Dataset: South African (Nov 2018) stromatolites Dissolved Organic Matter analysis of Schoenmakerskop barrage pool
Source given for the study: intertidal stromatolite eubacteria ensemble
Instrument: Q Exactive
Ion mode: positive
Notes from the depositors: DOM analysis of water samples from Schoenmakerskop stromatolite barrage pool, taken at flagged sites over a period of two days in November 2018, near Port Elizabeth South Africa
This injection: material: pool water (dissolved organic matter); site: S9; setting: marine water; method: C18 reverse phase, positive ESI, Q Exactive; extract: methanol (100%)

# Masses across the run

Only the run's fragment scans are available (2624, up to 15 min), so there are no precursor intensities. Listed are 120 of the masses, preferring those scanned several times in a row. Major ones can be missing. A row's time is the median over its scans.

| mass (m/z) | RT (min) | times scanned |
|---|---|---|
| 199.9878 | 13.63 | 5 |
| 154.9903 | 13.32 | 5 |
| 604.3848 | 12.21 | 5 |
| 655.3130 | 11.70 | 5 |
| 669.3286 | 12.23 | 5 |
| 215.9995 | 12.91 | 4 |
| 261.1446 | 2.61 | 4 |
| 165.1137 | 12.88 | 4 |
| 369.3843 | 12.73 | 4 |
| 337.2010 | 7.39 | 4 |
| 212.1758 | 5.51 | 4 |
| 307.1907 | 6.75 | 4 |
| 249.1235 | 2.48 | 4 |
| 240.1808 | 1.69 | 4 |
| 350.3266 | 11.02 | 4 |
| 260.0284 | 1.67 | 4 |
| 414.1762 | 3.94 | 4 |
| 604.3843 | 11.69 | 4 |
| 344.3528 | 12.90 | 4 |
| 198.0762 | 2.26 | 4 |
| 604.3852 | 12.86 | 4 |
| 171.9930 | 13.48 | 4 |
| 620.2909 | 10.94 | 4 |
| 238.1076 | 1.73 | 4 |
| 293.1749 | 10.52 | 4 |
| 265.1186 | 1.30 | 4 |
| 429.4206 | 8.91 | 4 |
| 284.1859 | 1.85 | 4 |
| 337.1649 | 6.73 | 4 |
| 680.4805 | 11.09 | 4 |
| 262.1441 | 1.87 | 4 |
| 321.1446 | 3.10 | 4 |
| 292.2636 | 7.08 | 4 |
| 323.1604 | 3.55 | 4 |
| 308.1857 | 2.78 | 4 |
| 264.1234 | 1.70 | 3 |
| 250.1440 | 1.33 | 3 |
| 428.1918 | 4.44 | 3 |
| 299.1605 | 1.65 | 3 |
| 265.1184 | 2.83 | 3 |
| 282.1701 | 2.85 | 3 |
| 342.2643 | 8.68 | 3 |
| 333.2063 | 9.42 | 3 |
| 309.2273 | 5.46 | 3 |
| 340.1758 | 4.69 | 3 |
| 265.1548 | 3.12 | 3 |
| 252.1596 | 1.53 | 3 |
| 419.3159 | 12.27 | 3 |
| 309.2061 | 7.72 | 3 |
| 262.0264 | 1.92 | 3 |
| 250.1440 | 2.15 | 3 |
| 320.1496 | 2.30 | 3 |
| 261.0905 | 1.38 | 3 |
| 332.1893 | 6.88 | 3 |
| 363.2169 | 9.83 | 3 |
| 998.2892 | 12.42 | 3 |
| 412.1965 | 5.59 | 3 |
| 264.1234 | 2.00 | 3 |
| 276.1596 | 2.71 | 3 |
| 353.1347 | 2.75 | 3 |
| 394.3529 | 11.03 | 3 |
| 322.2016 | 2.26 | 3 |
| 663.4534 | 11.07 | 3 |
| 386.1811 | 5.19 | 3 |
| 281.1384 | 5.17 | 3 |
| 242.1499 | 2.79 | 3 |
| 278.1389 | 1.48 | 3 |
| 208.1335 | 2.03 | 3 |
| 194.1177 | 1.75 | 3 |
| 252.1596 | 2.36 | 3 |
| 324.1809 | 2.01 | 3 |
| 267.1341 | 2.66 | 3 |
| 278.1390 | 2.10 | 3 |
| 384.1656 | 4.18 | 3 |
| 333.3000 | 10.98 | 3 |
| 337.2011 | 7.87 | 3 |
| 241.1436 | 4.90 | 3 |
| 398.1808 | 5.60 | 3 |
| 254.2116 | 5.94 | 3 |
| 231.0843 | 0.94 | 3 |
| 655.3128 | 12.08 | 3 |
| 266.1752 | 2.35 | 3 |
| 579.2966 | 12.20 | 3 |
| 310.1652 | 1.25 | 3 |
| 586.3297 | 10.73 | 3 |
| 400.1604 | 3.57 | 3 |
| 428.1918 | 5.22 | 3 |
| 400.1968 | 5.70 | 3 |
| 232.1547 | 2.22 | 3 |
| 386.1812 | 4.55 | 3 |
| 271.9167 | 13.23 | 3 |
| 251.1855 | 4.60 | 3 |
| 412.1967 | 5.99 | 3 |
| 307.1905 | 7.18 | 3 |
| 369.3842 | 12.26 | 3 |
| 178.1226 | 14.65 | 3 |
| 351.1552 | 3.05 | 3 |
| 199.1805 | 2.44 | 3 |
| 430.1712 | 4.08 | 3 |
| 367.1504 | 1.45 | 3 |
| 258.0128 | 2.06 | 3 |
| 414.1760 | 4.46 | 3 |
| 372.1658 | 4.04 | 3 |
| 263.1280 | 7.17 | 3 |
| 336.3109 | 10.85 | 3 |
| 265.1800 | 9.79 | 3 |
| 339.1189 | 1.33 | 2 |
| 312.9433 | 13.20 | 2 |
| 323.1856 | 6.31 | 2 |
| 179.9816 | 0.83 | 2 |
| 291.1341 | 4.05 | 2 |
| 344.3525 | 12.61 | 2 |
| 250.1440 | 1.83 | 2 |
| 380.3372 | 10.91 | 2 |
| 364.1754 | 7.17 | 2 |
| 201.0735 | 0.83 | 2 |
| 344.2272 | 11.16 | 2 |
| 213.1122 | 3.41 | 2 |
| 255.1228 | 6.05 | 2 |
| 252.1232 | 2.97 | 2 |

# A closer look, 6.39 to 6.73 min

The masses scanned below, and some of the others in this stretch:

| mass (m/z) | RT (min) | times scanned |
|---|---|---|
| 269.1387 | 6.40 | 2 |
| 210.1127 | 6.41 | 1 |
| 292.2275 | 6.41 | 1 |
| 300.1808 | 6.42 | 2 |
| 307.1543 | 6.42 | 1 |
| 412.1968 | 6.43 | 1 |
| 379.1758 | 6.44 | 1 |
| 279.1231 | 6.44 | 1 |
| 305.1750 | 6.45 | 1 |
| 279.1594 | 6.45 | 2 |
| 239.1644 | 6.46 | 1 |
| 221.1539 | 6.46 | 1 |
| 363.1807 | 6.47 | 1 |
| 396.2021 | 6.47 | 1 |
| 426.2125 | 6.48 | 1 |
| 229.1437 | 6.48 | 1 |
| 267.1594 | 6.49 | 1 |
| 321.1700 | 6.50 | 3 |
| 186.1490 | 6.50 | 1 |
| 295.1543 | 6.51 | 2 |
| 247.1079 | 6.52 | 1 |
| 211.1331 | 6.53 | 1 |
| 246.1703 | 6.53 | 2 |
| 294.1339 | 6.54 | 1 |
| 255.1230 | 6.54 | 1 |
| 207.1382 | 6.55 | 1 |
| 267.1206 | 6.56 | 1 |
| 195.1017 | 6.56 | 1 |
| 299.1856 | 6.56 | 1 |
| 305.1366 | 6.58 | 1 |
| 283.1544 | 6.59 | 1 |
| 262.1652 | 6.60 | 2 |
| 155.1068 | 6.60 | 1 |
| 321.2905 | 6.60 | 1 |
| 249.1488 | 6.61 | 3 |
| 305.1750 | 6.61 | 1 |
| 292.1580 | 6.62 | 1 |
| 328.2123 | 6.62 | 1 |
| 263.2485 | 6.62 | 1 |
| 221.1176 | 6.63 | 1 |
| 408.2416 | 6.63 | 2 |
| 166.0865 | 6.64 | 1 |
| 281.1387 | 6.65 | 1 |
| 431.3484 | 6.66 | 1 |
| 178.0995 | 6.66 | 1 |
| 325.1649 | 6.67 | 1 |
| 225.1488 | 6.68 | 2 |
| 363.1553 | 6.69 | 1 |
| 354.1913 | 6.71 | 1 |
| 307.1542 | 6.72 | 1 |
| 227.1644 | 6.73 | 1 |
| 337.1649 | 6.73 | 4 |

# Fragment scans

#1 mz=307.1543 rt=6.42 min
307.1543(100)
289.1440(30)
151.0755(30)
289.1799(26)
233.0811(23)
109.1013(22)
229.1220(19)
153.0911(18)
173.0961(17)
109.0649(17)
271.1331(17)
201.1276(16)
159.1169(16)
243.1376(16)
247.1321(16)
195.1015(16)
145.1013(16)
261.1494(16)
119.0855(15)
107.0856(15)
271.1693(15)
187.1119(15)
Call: C17H23O5+; most likely C17H22O5 as [M+H]+. No structure assigned.
Peak formulas, by exact mass: 107.0856 = C8H11+; 109.0649 = C7H9O+ (loss of C10H14O4); 109.1013 = C8H13+ (loss of C9H10O5); 119.0855 = C9H11+ (loss of C8H12O5); 145.1013 = C11H13+ (loss of C6H10O5); 151.0755 = C9H11O2+ (loss of C8H12O3); 153.0911 = C9H13O2+ (loss of C8H10O3); 159.1169 = C12H15+ (loss of C5H8O5); 173.0961 = C12H13O+ (loss of C5H10O4); 187.1119 = C13H15O+ (loss of C4H8O4); 195.1015 = C11H15O3+ (loss of C6H8O2); 201.1276 = C14H17O+ (loss of C3H6O4); 229.1220 = C15H17O2+ (loss of C2H6O3); 233.0811 = C13H13O4+ (loss of C4H10O); 243.1376 = C16H19O2+ (loss of CH2O2 + H2O); 247.1321 = C15H19O3+ (loss of C2H4O2); 261.1494 = C16H21O3+ (loss of CH2O2); 271.1331 = C17H19O3+ (loss of 2 H2O); 289.1440 = C17H21O4+ (loss of H2O); 307.1543 = precursor

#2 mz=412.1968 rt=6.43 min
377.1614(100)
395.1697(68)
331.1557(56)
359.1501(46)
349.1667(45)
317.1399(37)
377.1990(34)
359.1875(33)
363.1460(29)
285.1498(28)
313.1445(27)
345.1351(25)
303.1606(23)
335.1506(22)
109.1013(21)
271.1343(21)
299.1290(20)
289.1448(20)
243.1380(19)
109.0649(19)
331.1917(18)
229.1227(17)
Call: The ion is C20H30NO8+. A better scan would help confirm this.

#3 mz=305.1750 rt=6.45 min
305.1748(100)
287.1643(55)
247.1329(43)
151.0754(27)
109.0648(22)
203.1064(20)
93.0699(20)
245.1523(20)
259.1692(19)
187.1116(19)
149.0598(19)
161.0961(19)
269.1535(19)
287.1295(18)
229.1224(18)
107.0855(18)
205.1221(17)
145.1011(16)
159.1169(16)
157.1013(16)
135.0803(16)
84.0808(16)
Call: Precursor loses H2O to 287.1643, 2 H2O to 269.1535, CH2O2 to 259.1692, C6H10O4 to 159.1169. Low-mass fragments fit 159.1169 C12H15+, 157.1013 C12H13+, 151.0754 C9H11O2+, 145.1011 C11H13+, 135.0803 C9H11O+, 109.0648 C7H9O+, 107.0855 C8H11+, 93.0699 C7H9+, 84.0808 C5H10N+. Often a marker: 84.0808 (lysine or pipecolate immonium); isomers are possible.

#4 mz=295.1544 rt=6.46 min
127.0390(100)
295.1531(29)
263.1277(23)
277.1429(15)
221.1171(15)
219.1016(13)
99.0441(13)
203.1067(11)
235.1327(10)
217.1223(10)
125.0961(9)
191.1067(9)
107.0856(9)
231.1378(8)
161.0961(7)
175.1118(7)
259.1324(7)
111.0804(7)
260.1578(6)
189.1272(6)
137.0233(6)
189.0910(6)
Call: C16H23O5+; most likely C16H22O5 as [M+H]+. No structure assigned.
Peak formulas, by exact mass: 99.0441 = C5H7O2+ (loss of C11H16O3); 107.0856 = C8H11+ (loss of C8H12O5); 111.0804 = C7H11O+ (loss of C9H12O4); 125.0961 = C8H13O+ (loss of C8H10O4); 127.0390 = C6H7O3+ (loss of C10H16O2); 137.0233 = C7H5O3+ (loss of C9H18O2); 161.0961 = C11H13O+ (loss of C5H10O4); 175.1118 = C12H15O+ (loss of C4H8O4); 189.0910 = C12H13O2+ (loss of C4H10O3); 189.1272 = C13H17O+ (loss of C3H6O4); 191.1067 = C12H15O2+ (loss of C4H8O3); 203.1067 = C13H15O2+ (loss of C3H8O3); 217.1223 = C14H17O2+ (loss of C2H6O3); 219.1016 = C13H15O3+ (loss of C3H8O2); 221.1171 = C13H17O3+ (loss of C3H6O2); 231.1378 = C15H19O2+ (loss of CH2O2 + H2O); 235.1327 = C14H19O3+ (loss of C2H4O2); 259.1324 = C16H19O3+ (loss of 2 H2O); 263.1277 = C15H19O4+ (loss of CH4O); 277.1429 = C16H21O4+ (loss of H2O); 295.1531 = precursor

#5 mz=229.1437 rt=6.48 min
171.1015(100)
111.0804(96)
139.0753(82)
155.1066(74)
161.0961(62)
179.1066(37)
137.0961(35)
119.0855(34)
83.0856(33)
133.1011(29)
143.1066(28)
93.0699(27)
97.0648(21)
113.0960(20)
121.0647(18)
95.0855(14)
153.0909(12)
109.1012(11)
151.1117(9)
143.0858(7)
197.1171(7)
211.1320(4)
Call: The ion is C12H21O4+.
Peak formulas, by exact mass: 83.0856 = C6H11+ (loss of C6H10O4); 93.0699 = C7H9+ (loss of C5H12O4); 95.0855 = C7H11+ (loss of C5H10O4); 97.0648 = C6H9O+ (loss of C6H12O3); 109.1012 = C8H13+ (loss of C4H8O4); 111.0804 = C7H11O+ (loss of C5H10O3); 113.0960 = C7H13O+ (loss of C5H8O3); 119.0855 = C9H11+; 121.0647 = C8H9O+; 133.1011 = C10H13+; 137.0961 = C9H13O+ (loss of C3H8O3); 139.0753 = C8H11O2+ (loss of C4H10O2); 143.0858 = C11H11+; 143.1066 = C8H15O2+ (loss of C4H6O2); 151.1117 = C10H15O+ (loss of C2H6O3); 153.0909 = C9H13O2+ (loss of C3H8O2); 155.1066 = C9H15O2+ (loss of C3H6O2); 161.0961 = C11H13O+; 171.1015 = C9H15O3+ (loss of C3H6O); 179.1066 = C11H15O2+; 197.1171 = C11H17O3+ (loss of CH4O); 211.1320 = C12H19O3+ (loss of H2O)

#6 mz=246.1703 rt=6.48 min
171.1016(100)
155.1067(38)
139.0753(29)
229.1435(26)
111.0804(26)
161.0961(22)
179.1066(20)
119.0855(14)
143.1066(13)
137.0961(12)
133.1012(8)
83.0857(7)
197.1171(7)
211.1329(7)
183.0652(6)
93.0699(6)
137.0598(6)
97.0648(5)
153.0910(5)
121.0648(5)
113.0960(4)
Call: C12H24NO4+; most likely C12H20O4 as [M+NH4]+. No structure assigned.
Peak formulas, by exact mass: 83.0857 = C6H11+ (loss of C6H13NO4); 93.0699 = C7H9+; 97.0648 = C6H9O+ (loss of C6H15NO3); 111.0804 = C7H11O+ (loss of C5H13NO3); 113.0960 = C7H13O+ (loss of C5H11NO3); 119.0855 = C9H11+; 121.0648 = C8H9O+; 133.1012 = C10H13+; 137.0961 = C9H13O+; 143.1066 = C8H15O2+ (loss of C4H9NO2); 153.0910 = C9H13O2+; 155.1067 = C9H15O2+ (loss of C3H9NO2); 161.0961 = C11H13O+; 171.1016 = C9H15O3+ (loss of C3H9NO); 179.1066 = C11H15O2+; 197.1171 = C11H17O3+; 211.1329 = C12H19O3+ (loss of H2O + NH3); 229.1435 = C12H21O4+ (loss of NH3)

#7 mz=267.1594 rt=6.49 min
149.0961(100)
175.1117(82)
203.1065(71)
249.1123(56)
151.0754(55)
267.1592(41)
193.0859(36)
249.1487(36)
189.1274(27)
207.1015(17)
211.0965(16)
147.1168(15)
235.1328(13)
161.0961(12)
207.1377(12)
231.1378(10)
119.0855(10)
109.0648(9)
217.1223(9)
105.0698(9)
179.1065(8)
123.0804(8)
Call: The ion is C15H23O4+.
Peak formulas, by exact mass: 105.0698 = C8H9+ (loss of C7H14O4); 109.0648 = C7H9O+ (loss of C8H14O3); 119.0855 = C9H11+ (loss of C6H12O4); 123.0804 = C8H11O+ (loss of C7H12O3); 147.1168 = C11H15+ (loss of C4H8O4); 149.0961 = C10H13O+ (loss of C5H10O3); 151.0754 = C9H11O2+ (loss of C6H12O2); 161.0961 = C11H13O+ (loss of C4H10O3); 175.1117 = C12H15O+ (loss of C3H8O3); 179.1065 = C11H15O2+ (loss of C4H8O2); 189.1274 = C13H17O+ (loss of C2H6O3); 193.0859 = C11H13O3+ (loss of C4H10O); 203.1065 = C13H15O2+; 207.1015 = C12H15O3+ (loss of C3H8O); 207.1377 = C13H19O2+ (loss of C2H4O2); 211.0965 = C11H15O4+ (loss of C4H8); 217.1223 = C14H17O2+; 231.1378 = C15H19O2+ (loss of 2 H2O); 235.1328 = C14H19O3+ (loss of CH4O); 249.1487 = C15H21O3+ (loss of H2O); 267.1592 = precursor

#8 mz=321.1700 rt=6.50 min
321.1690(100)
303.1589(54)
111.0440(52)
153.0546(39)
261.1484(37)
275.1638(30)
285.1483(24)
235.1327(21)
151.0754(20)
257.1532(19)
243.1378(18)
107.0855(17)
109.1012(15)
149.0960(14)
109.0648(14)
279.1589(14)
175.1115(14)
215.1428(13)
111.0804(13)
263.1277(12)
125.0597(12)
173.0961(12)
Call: The ion is C18H25O5+.
Peak formulas, by exact mass: 107.0855 = C8H11+; 109.0648 = C7H9O+; 109.1012 = C8H13+; 111.0440 = C6H7O2+; 111.0804 = C7H11O+; 125.0597 = C7H9O2+ (loss of C11H16O3); 149.0960 = C10H13O+ (loss of C8H12O4); 151.0754 = C9H11O2+ (loss of C9H14O3); 153.0546 = C8H9O3+ (loss of C10H16O2); 173.0961 = C12H13O+ (loss of C6H12O4); 175.1115 = C12H15O+ (loss of C6H10O4); 215.1428 = C15H19O+ (loss of C3H6O4); 235.1327 = C14H19O3+ (loss of C4H6O2); 243.1378 = C16H19O2+ (loss of C2H6O3); 257.1532 = C17H21O2+ (loss of CH2O2 + H2O); 261.1484 = C16H21O3+ (loss of C2H4O2); 263.1277 = C15H19O4+ (loss of C3H6O); 275.1638 = C17H23O3+ (loss of CH2O2); 279.1589 = C16H23O4+ (loss of C2H2O); 285.1483 = C18H21O3+ (loss of 2 H2O); 303.1589 = C18H23O4+ (loss of H2O); 321.1690 = precursor

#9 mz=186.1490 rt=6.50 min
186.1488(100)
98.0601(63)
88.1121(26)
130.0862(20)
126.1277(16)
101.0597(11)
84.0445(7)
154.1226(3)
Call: The ion is C10H20NO2+.
Peak formulas, by exact mass: 84.0445 = C4H6NO+ (loss of C6H14O); 88.1121 = C5H14N+ (loss of C5H6O2); 98.0601 = C5H8NO+ (loss of C5H12O); 101.0597 = C5H9O2+ (loss of C5H11N); 126.1277 = C8H16N+ (loss of C2H4O2); 130.0862 = C6H12NO2+ (loss of C4H8); 154.1226 = C9H16NO+ (loss of CH4O); 186.1488 = precursor

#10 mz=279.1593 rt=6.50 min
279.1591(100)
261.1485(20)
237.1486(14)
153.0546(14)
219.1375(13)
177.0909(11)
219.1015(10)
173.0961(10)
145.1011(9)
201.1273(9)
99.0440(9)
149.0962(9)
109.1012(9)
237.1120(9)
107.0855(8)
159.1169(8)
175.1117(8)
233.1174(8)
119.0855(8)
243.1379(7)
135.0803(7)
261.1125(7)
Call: The ion is C16H23O4+.
Peak formulas, by exact mass: 99.0440 = C5H7O2+ (loss of C11H16O2); 107.0855 = C8H11+ (loss of C8H12O4); 109.1012 = C8H13+ (loss of C8H10O4); 119.0855 = C9H11+ (loss of C7H12O4); 135.0803 = C9H11O+ (loss of C7H12O3); 145.1011 = C11H13+ (loss of C5H10O4); 149.0962 = C10H13O+ (loss of C6H10O3); 153.0546 = C8H9O3+ (loss of C8H14O); 159.1169 = C12H15+ (loss of C4H8O4); 173.0961 = C12H13O+ (loss of C4H10O3); 175.1117 = C12H15O+ (loss of C4H8O3); 177.0909 = C11H13O2+ (loss of C5H10O2); 201.1273 = C14H17O+ (loss of C2H6O3); 219.1015 = C13H15O3+ (loss of C3H8O); 219.1375 = C14H19O2+ (loss of C2H4O2); 233.1174 = C14H17O3+ (loss of C2H6O); 237.1120 = C13H17O4+ (loss of C3H6); 237.1486 = C14H21O3+ (loss of C2H2O); 243.1379 = C16H19O2+ (loss of 2 H2O); 261.1485 = C16H21O3+ (loss of H2O); 279.1591 = precursor

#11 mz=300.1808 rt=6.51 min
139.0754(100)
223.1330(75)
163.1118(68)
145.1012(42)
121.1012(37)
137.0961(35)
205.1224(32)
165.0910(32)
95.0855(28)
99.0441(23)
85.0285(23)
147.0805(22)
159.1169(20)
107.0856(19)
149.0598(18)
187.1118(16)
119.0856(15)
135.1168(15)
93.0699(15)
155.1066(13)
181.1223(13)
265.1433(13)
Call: The ion is C15H26NO5+.
Peak formulas, by exact mass: 85.0285 = C4H5O2+; 93.0699 = C7H9+; 95.0855 = C7H11+; 99.0441 = C5H7O2+; 107.0856 = C8H11+ (loss of C7H15NO5); 119.0856 = C9H11+ (loss of C6H15NO5); 121.1012 = C9H13+ (loss of C6H13NO5); 135.1168 = C10H15+ (loss of C5H11NO5); 137.0961 = C9H13O+ (loss of C6H13NO4); 139.0754 = C8H11O2+ (loss of C7H15NO3); 145.1012 = C11H13+; 147.0805 = C10H11O+; 149.0598 = C9H9O2+; 155.1066 = C9H15O2+ (loss of C6H11NO3); 159.1169 = C12H15+; 163.1118 = C11H15O+ (loss of C4H11NO4); 165.0910 = C10H13O2+ (loss of C5H13NO3); 181.1223 = C11H17O2+ (loss of C4H9NO3); 187.1118 = C13H15O+; 205.1224 = C13H17O2+; 223.1330 = C13H19O3+ (loss of C2H7NO2); 265.1433 = C15H21O4+ (loss of H2O + NH3)

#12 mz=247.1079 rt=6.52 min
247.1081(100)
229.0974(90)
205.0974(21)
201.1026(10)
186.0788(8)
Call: C13H15N2O3+; most likely C13H14N2O3 as [M+H]+. No structure assigned.
Peak formulas, by exact mass: 201.1026 = C12H13N2O+ (loss of CH2O2); 205.0974 = C11H13N2O2+ (loss of C2H2O); 229.0974 = C13H13N2O2+ (loss of H2O); 247.1081 = precursor

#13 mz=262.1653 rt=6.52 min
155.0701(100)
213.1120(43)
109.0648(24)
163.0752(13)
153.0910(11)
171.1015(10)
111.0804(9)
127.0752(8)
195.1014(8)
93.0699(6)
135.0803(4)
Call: C12H24NO5+; most likely C12H20O5 as [M+NH4]+. No structure assigned.
Peak formulas, by exact mass: 93.0699 = C7H9+; 109.0648 = C7H9O+; 111.0804 = C7H11O+ (loss of C5H13NO4); 127.0752 = C7H11O2+ (loss of C5H13NO3); 135.0803 = C9H11O+; 153.0910 = C9H13O2+; 163.0752 = C10H11O2+; 171.1015 = C9H15O3+ (loss of C3H9NO2); 195.1014 = C11H15O3+; 213.1120 = C11H17O4+

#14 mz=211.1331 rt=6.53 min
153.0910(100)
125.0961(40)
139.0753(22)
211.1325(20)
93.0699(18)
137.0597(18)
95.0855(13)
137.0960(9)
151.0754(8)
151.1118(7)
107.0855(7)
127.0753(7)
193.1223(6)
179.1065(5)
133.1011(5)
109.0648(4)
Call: Elutes with scan 6, and together they fit one molecule, C12H20O4, as [M+NH4]+ there and [M+H-H2O]+ here. That would make the ion C12H19O3+.
Peak formulas, by exact mass: 93.0699 = C7H9+ (loss of C5H10O3); 95.0855 = C7H11+ (loss of C5H8O3); 107.0855 = C8H11+ (loss of C4H8O3); 109.0648 = C7H9O+ (loss of C5H10O2); 125.0961 = C8H13O+ (loss of C4H6O2); 127.0753 = C7H11O2+ (loss of C5H8O); 133.1011 = C10H13+ (loss of C2H6O3); 137.0597 = C8H9O2+ (loss of C4H10O); 137.0960 = C9H13O+ (loss of C3H6O2); 139.0753 = C8H11O2+ (loss of C4H8O); 151.0754 = C9H11O2+ (loss of C3H8O); 151.1118 = C10H15O+ (loss of C2H4O2); 153.0910 = C9H13O2+ (loss of C3H6O); 179.1065 = C11H15O2+ (loss of CH4O); 193.1223 = C12H17O2+ (loss of H2O); 211.1325 = precursor

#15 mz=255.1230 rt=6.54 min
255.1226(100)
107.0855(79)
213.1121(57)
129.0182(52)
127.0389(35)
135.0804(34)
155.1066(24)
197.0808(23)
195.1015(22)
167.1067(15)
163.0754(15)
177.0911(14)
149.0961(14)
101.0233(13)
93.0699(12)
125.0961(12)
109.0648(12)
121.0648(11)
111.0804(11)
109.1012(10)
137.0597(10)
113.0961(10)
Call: The ion is C13H19O5+.
Peak formulas, by exact mass: 93.0699 = C7H9+ (loss of C6H10O5); 101.0233 = C4H5O3+ (loss of C9H14O2); 107.0855 = C8H11+ (loss of C5H8O5); 109.0648 = C7H9O+ (loss of C6H10O4); 109.1012 = C8H13+ (loss of C5H6O5); 111.0804 = C7H11O+ (loss of C6H8O4); 113.0961 = C7H13O+ (loss of C6H6O4); 121.0648 = C8H9O+ (loss of C5H10O4); 125.0961 = C8H13O+ (loss of C5H6O4); 127.0389 = C6H7O3+ (loss of C7H12O2); 129.0182 = C5H5O4+ (loss of C8H14O); 135.0804 = C9H11O+ (loss of C4H8O4); 137.0597 = C8H9O2+ (loss of C5H10O3); 149.0961 = C10H13O+ (loss of C3H6O4); 155.1066 = C9H15O2+ (loss of C4H4O3); 163.0754 = C10H11O2+ (loss of C3H8O3); 167.1067 = C10H15O2+ (loss of C3H4O3); 177.0911 = C11H13O2+ (loss of C2H6O3); 195.1015 = C11H15O3+ (loss of C2H4O2); 197.0808 = C10H13O4+ (loss of C3H6O); 213.1121 = C11H17O4+ (loss of C2H2O); 255.1226 = precursor

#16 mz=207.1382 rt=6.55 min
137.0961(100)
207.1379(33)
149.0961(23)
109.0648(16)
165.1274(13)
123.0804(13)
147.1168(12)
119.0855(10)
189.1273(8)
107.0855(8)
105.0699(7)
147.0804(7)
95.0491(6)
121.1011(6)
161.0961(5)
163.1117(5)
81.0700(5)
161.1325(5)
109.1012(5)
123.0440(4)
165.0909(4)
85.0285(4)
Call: The ion is C13H19O2+.
Peak formulas, by exact mass: 81.0700 = C6H9+ (loss of C7H10O2); 85.0285 = C4H5O2+ (loss of C9H14); 95.0491 = C6H7O+ (loss of C7H12O); 105.0699 = C8H9+ (loss of C5H10O2); 107.0855 = C8H11+ (loss of C5H8O2); 109.0648 = C7H9O+ (loss of C6H10O); 109.1012 = C8H13+ (loss of C5H6O2); 119.0855 = C9H11+ (loss of C4H8O2); 121.1011 = C9H13+ (loss of C4H6O2); 123.0440 = C7H7O2+ (loss of C6H12); 123.0804 = C8H11O+ (loss of C5H8O); 137.0961 = C9H13O+ (loss of C4H6O); 147.0804 = C10H11O+ (loss of C3H8O); 147.1168 = C11H15+ (loss of C2H4O2); 149.0961 = C10H13O+ (loss of C3H6O); 161.0961 = C11H13O+ (loss of C2H6O); 161.1325 = C12H17+ (loss of CH2O2); 163.1117 = C11H15O+ (loss of C2H4O); 165.0909 = C10H13O2+ (loss of C3H6); 165.1274 = C11H17O+ (loss of C2H2O); 189.1273 = C13H17O+ (loss of H2O); 207.1379 = precursor

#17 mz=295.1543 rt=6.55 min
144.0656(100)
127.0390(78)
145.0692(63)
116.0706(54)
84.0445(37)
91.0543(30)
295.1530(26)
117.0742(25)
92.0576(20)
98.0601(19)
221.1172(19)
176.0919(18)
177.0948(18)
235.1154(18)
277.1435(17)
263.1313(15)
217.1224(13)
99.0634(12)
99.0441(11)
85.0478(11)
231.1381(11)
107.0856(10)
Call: Tentative composition C16H23O5+. Much of the strong signal is not assigned to this ion.

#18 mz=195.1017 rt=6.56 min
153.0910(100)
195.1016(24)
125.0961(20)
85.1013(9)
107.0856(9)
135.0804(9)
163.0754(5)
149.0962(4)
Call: The ion is C11H15O3+.
Peak formulas, by exact mass: 107.0856 = C8H11+ (loss of C3H4O3); 125.0961 = C8H13O+ (loss of C3H2O2); 135.0804 = C9H11O+ (loss of C2H4O2); 149.0962 = C10H13O+ (loss of CH2O2); 153.0910 = C9H13O2+ (loss of C2H2O); 163.0754 = C10H11O2+ (loss of CH4O); 195.1016 = precursor

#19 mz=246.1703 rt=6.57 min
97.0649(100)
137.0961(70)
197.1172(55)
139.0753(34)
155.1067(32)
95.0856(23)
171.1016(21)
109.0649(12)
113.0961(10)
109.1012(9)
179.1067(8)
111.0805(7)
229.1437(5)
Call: The ion is C12H24NO4+.
Peak formulas, by exact mass: 95.0856 = C7H11+ (loss of C5H13NO4); 97.0649 = C6H9O+ (loss of C6H15NO3); 109.0649 = C7H9O+; 109.1012 = C8H13+ (loss of C4H11NO4); 111.0805 = C7H11O+ (loss of C5H13NO3); 113.0961 = C7H13O+ (loss of C5H11NO3); 137.0961 = C9H13O+; 155.1067 = C9H15O2+ (loss of C3H9NO2); 171.1016 = C9H15O3+ (loss of C3H9NO); 179.1067 = C11H15O2+; 197.1172 = C11H17O3+; 229.1437 = C12H21O4+ (loss of NH3)

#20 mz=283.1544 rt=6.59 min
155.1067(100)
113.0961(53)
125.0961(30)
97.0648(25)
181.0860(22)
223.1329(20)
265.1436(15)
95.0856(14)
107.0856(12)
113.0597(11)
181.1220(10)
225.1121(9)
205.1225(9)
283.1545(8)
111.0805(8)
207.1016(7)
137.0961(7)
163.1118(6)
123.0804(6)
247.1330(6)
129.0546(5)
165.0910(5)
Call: The ion is C15H23O5+.
Peak formulas, by exact mass: 95.0856 = C7H11+ (loss of C8H12O5); 97.0648 = C6H9O+ (loss of C9H14O4); 107.0856 = C8H11+ (loss of C7H12O5); 111.0805 = C7H11O+ (loss of C8H12O4); 113.0597 = C6H9O2+ (loss of C9H14O3); 113.0961 = C7H13O+ (loss of C8H10O4); 123.0804 = C8H11O+ (loss of C7H12O4); 125.0961 = C8H13O+ (loss of C7H10O4); 129.0546 = C6H9O3+ (loss of C9H14O2); 137.0961 = C9H13O+ (loss of C6H10O4); 155.1067 = C9H15O2+ (loss of C6H8O3); 163.1118 = C11H15O+ (loss of C4H8O4); 165.0910 = C10H13O2+ (loss of C5H10O3); 181.0860 = C10H13O3+ (loss of C5H10O2); 181.1220 = C11H17O2+ (loss of C4H6O3); 205.1225 = C13H17O2+ (loss of C2H6O3); 207.1016 = C12H15O3+ (loss of C3H8O2); 223.1329 = C13H19O3+ (loss of C2H4O2); 225.1121 = C12H17O4+ (loss of C3H6O); 247.1330 = C15H19O3+ (loss of 2 H2O); 265.1436 = C15H21O4+ (loss of H2O); 283.1545 = precursor

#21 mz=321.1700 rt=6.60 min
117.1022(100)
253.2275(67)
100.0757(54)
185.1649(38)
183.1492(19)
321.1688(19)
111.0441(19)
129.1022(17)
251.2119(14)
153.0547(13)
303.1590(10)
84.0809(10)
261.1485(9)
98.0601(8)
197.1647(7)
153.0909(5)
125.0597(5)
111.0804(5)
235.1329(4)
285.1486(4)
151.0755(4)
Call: Low-mass fragments fit 153.0547 C8H9O3+, 129.1022 C6H13N2O+, 117.1022 C5H13N2O+, 111.0441 C6H7O2+, 100.0757 C5H10NO+, 98.0601 C5H8NO+, 84.0809 C5H10N+.

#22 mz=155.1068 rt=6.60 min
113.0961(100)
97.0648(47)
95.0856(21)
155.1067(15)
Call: The ion is C9H15O2+.
Peak formulas, by exact mass: 95.0856 = C7H11+ (loss of C2H4O2); 97.0648 = C6H9O+ (loss of C3H6O); 113.0961 = C7H13O+ (loss of C2H2O); 155.1067 = precursor

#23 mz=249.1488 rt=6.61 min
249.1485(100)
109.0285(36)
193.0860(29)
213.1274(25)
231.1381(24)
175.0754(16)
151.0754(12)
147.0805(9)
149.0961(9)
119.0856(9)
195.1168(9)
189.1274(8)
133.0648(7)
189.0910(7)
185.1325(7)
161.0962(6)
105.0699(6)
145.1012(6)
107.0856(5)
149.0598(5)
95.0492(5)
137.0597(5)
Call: The ion is C15H21O3+.
Peak formulas, by exact mass: 95.0492 = C6H7O+ (loss of C9H14O2); 105.0699 = C8H9+ (loss of C7H12O3); 107.0856 = C8H11+ (loss of C7H10O3); 109.0285 = C6H5O2+ (loss of C9H16O); 119.0856 = C9H11+ (loss of C6H10O3); 133.0648 = C9H9O+ (loss of C6H12O2); 137.0597 = C8H9O2+ (loss of C7H12O); 145.1012 = C11H13+ (loss of C4H8O3); 147.0805 = C10H11O+ (loss of C5H10O2); 149.0598 = C9H9O2+ (loss of C6H12O); 149.0961 = C10H13O+ (loss of C5H8O2); 151.0754 = C9H11O2+ (loss of C6H10O); 161.0962 = C11H13O+ (loss of C4H8O2); 175.0754 = C11H11O2+ (loss of C4H10O); 185.1325 = C14H17+ (loss of CH2O2 + H2O); 189.0910 = C12H13O2+ (loss of C3H8O); 189.1274 = C13H17O+ (loss of C2H4O2); 193.0860 = C11H13O3+ (loss of C4H8); 195.1168 = C15H15+ (loss of 3 H2O); 213.1274 = C15H17O+ (loss of 2 H2O); 231.1381 = C15H19O2+ (loss of H2O); 249.1485 = precursor

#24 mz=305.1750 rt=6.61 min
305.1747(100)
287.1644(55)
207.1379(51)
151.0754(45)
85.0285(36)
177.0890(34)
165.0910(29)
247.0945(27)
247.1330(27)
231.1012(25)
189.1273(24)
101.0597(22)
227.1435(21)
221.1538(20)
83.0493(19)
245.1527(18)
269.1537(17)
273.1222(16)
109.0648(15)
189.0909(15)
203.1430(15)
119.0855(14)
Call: The ion is C18H25O4+.
Peak formulas, by exact mass: 83.0493 = C5H7O+; 85.0285 = C4H5O2+; 101.0597 = C5H9O2+; 109.0648 = C7H9O+ (loss of C11H16O3); 119.0855 = C9H11+ (loss of C9H14O4); 151.0754 = C9H11O2+ (loss of C9H14O2); 165.0910 = C10H13O2+ (loss of C8H12O2); 189.0909 = C12H13O2+ (loss of C6H12O2); 189.1273 = C13H17O+ (loss of C5H8O3); 203.1430 = C14H19O+ (loss of C4H6O3); 207.1379 = C13H19O2+ (loss of C5H6O2); 221.1538 = C14H21O2+ (loss of C4H4O2); 227.1435 = C16H19O+ (loss of C2H6O3); 231.1012 = C14H15O3+ (loss of C4H10O); 245.1527 = C16H21O2+ (loss of C2H4O2); 247.1330 = C15H19O3+ (loss of C3H6O); 269.1537 = C18H21O2+ (loss of 2 H2O); 287.1644 = C18H23O3+ (loss of H2O); 305.1747 = precursor

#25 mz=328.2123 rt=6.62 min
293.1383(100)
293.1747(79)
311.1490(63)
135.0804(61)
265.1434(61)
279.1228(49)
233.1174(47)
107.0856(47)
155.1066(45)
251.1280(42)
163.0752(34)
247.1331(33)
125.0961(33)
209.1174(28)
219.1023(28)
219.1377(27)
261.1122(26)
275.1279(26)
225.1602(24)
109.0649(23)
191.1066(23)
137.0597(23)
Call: C17H30NO5+; most likely C17H26O5 as [M+NH4]+. No structure assigned.
Peak formulas, by exact mass: 107.0856 = C8H11+; 109.0649 = C7H9O+; 125.0961 = C8H13O+; 135.0804 = C9H11O+ (loss of C8H19NO4); 137.0597 = C8H9O2+ (loss of C9H21NO3); 155.1066 = C9H15O2+ (loss of C8H15NO3); 163.0752 = C10H11O2+; 209.1174 = C12H17O3+ (loss of C5H13NO2); 219.1377 = C14H19O2+; 233.1174 = C14H17O3+; 247.1331 = C15H19O3+; 251.1280 = C14H19O4+; 265.1434 = C15H21O4+; 293.1747 = C17H25O4+ (loss of H2O + NH3)

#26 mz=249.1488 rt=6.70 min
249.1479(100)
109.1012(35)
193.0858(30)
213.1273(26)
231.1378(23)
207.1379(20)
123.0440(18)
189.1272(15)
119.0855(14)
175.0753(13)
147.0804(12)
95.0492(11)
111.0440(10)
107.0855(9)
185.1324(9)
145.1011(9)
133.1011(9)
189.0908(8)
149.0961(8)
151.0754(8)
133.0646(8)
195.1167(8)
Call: The ion is C15H21O3+.
Peak formulas, by exact mass: 95.0492 = C6H7O+ (loss of C9H14O2); 107.0855 = C8H11+ (loss of C7H10O3); 109.1012 = C8H13+ (loss of C7H8O3); 111.0440 = C6H7O2+ (loss of C9H14O); 119.0855 = C9H11+ (loss of C6H10O3); 123.0440 = C7H7O2+ (loss of C8H14O); 133.0646 = C9H9O+ (loss of C6H12O2); 133.1011 = C10H13+ (loss of C5H8O3); 145.1011 = C11H13+ (loss of C4H8O3); 147.0804 = C10H11O+ (loss of C5H10O2); 149.0961 = C10H13O+ (loss of C5H8O2); 151.0754 = C9H11O2+ (loss of C6H10O); 175.0753 = C11H11O2+ (loss of C4H10O); 185.1324 = C14H17+ (loss of CH2O2 + H2O); 189.0908 = C12H13O2+ (loss of C3H8O); 189.1272 = C13H17O+ (loss of C2H4O2); 193.0858 = C11H13O3+ (loss of C4H8); 195.1167 = C15H15+ (loss of 3 H2O); 207.1379 = C13H19O2+ (loss of C2H2O); 213.1273 = C15H17O+ (loss of 2 H2O); 231.1378 = C15H19O2+ (loss of H2O); 249.1479 = precursor

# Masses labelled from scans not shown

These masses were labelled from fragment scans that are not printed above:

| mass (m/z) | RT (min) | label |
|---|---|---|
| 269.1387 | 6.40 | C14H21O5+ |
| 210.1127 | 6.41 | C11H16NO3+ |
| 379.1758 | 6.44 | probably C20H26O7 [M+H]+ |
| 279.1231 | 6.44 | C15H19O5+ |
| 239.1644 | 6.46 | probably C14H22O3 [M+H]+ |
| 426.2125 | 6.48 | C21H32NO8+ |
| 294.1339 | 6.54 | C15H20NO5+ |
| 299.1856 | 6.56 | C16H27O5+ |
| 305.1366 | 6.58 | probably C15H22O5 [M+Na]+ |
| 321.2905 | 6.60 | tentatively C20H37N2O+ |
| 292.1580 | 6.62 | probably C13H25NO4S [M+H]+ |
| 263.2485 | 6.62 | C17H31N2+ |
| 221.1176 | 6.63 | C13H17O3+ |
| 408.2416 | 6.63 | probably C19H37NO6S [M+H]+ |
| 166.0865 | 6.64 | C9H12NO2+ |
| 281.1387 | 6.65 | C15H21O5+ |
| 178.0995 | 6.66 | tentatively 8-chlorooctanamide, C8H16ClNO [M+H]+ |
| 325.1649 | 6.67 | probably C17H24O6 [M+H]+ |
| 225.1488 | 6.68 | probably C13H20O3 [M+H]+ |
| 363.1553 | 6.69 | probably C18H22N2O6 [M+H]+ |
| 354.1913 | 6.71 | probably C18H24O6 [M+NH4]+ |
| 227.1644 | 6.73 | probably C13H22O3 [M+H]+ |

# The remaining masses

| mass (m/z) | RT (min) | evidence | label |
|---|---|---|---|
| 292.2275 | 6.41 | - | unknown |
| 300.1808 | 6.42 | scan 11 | C15H26NO5+ |
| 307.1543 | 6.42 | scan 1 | probably C17H22O5 [M+H]+ |
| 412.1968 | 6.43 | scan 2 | probably C20H30NO8+ |
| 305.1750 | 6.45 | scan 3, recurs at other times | unknown (perhaps background, or a peak's tail) |
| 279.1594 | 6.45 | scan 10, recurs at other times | C16H23O4+ (perhaps background, or a peak's tail) |
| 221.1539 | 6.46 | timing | probably [M+H-H2O]+ of the molecule that gives 239.1644 (C14H22O3) |
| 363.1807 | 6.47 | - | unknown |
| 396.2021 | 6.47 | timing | probably [M+NH4]+ of the molecule that gives 379.1758 (C20H26O7) |
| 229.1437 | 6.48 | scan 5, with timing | probably [M+H]+ of the molecule that gives 246.1703 (C12H20O4) |
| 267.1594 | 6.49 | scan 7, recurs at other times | C15H23O4+ (perhaps background, or a peak's tail) |
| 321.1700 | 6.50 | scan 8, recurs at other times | C18H25O5+ (perhaps background, or a peak's tail) |
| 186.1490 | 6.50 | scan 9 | C10H20NO2+ |
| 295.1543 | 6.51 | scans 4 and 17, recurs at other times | probably C16H22O5 [M+H]+ (perhaps background, or a peak's tail) |
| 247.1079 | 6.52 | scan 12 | probably C13H14N2O3 [M+H]+ |
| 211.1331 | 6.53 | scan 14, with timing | probably [M+H-H2O]+ of the molecule that gives 246.1703 (C12H20O4) |
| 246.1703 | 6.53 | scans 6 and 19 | probably C12H20O4 [M+NH4]+ |
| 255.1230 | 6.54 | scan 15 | C13H19O5+ |
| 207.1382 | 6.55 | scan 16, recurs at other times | C13H19O2+ (perhaps background, or a peak's tail) |
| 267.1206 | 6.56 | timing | probably [M+Na]+ of the molecule that gives 262.1652 (C12H20O5) |
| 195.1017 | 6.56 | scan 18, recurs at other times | C11H15O3+ (perhaps background, or a peak's tail) |
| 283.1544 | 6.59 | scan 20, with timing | probably [M+H]+ of the molecule that gives 305.1366 (C15H22O5) |
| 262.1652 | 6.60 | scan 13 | probably C12H20O5 [M+NH4]+ |
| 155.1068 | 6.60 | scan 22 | C9H15O2+ |
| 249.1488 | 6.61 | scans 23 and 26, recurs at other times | C15H21O3+ (perhaps background, or a peak's tail) |
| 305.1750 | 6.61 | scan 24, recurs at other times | C18H25O4+ (perhaps background, or a peak's tail) |
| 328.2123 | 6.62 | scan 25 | probably C17H26O5 [M+NH4]+ |
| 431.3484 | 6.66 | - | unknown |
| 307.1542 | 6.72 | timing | probably [M+H-H2O]+ of the molecule that gives 325.1649 (C17H24O6) |
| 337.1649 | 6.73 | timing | probably [M+H]+ of the molecule that gives 354.1913 (C18H24O6) |

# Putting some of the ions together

- At 6.44 min, 2 masses probably come from one molecule, C20H26O7: 379.1758 [M+H]+ and 396.2021 [M+NH4]+.
- At 6.46 min, 2 masses probably come from one molecule, C14H22O3: 239.1644 [M+H]+ and 221.1539 [M+H-H2O]+.
- At 6.53 min, 3 masses probably come from one molecule, C12H20O4: 246.1703 [M+NH4]+, 229.1437 [M+H]+ and 211.1331 [M+H-H2O]+.
- At 6.58 min, 2 masses probably come from one molecule, C15H22O5: 305.1366 [M+Na]+ and 283.1544 [M+H]+.
- At 6.60 min, 2 masses probably come from one molecule, C12H20O5: 262.1652 [M+NH4]+ and 267.1206 [M+Na]+.
- At 6.67 min, 2 masses probably come from one molecule, C17H24O6: 325.1649 [M+H]+ and 307.1542 [M+H-H2O]+.
- At 6.71 min, 2 masses probably come from one molecule, C18H24O6: 354.1913 [M+NH4]+ and 337.1649 [M+H]+.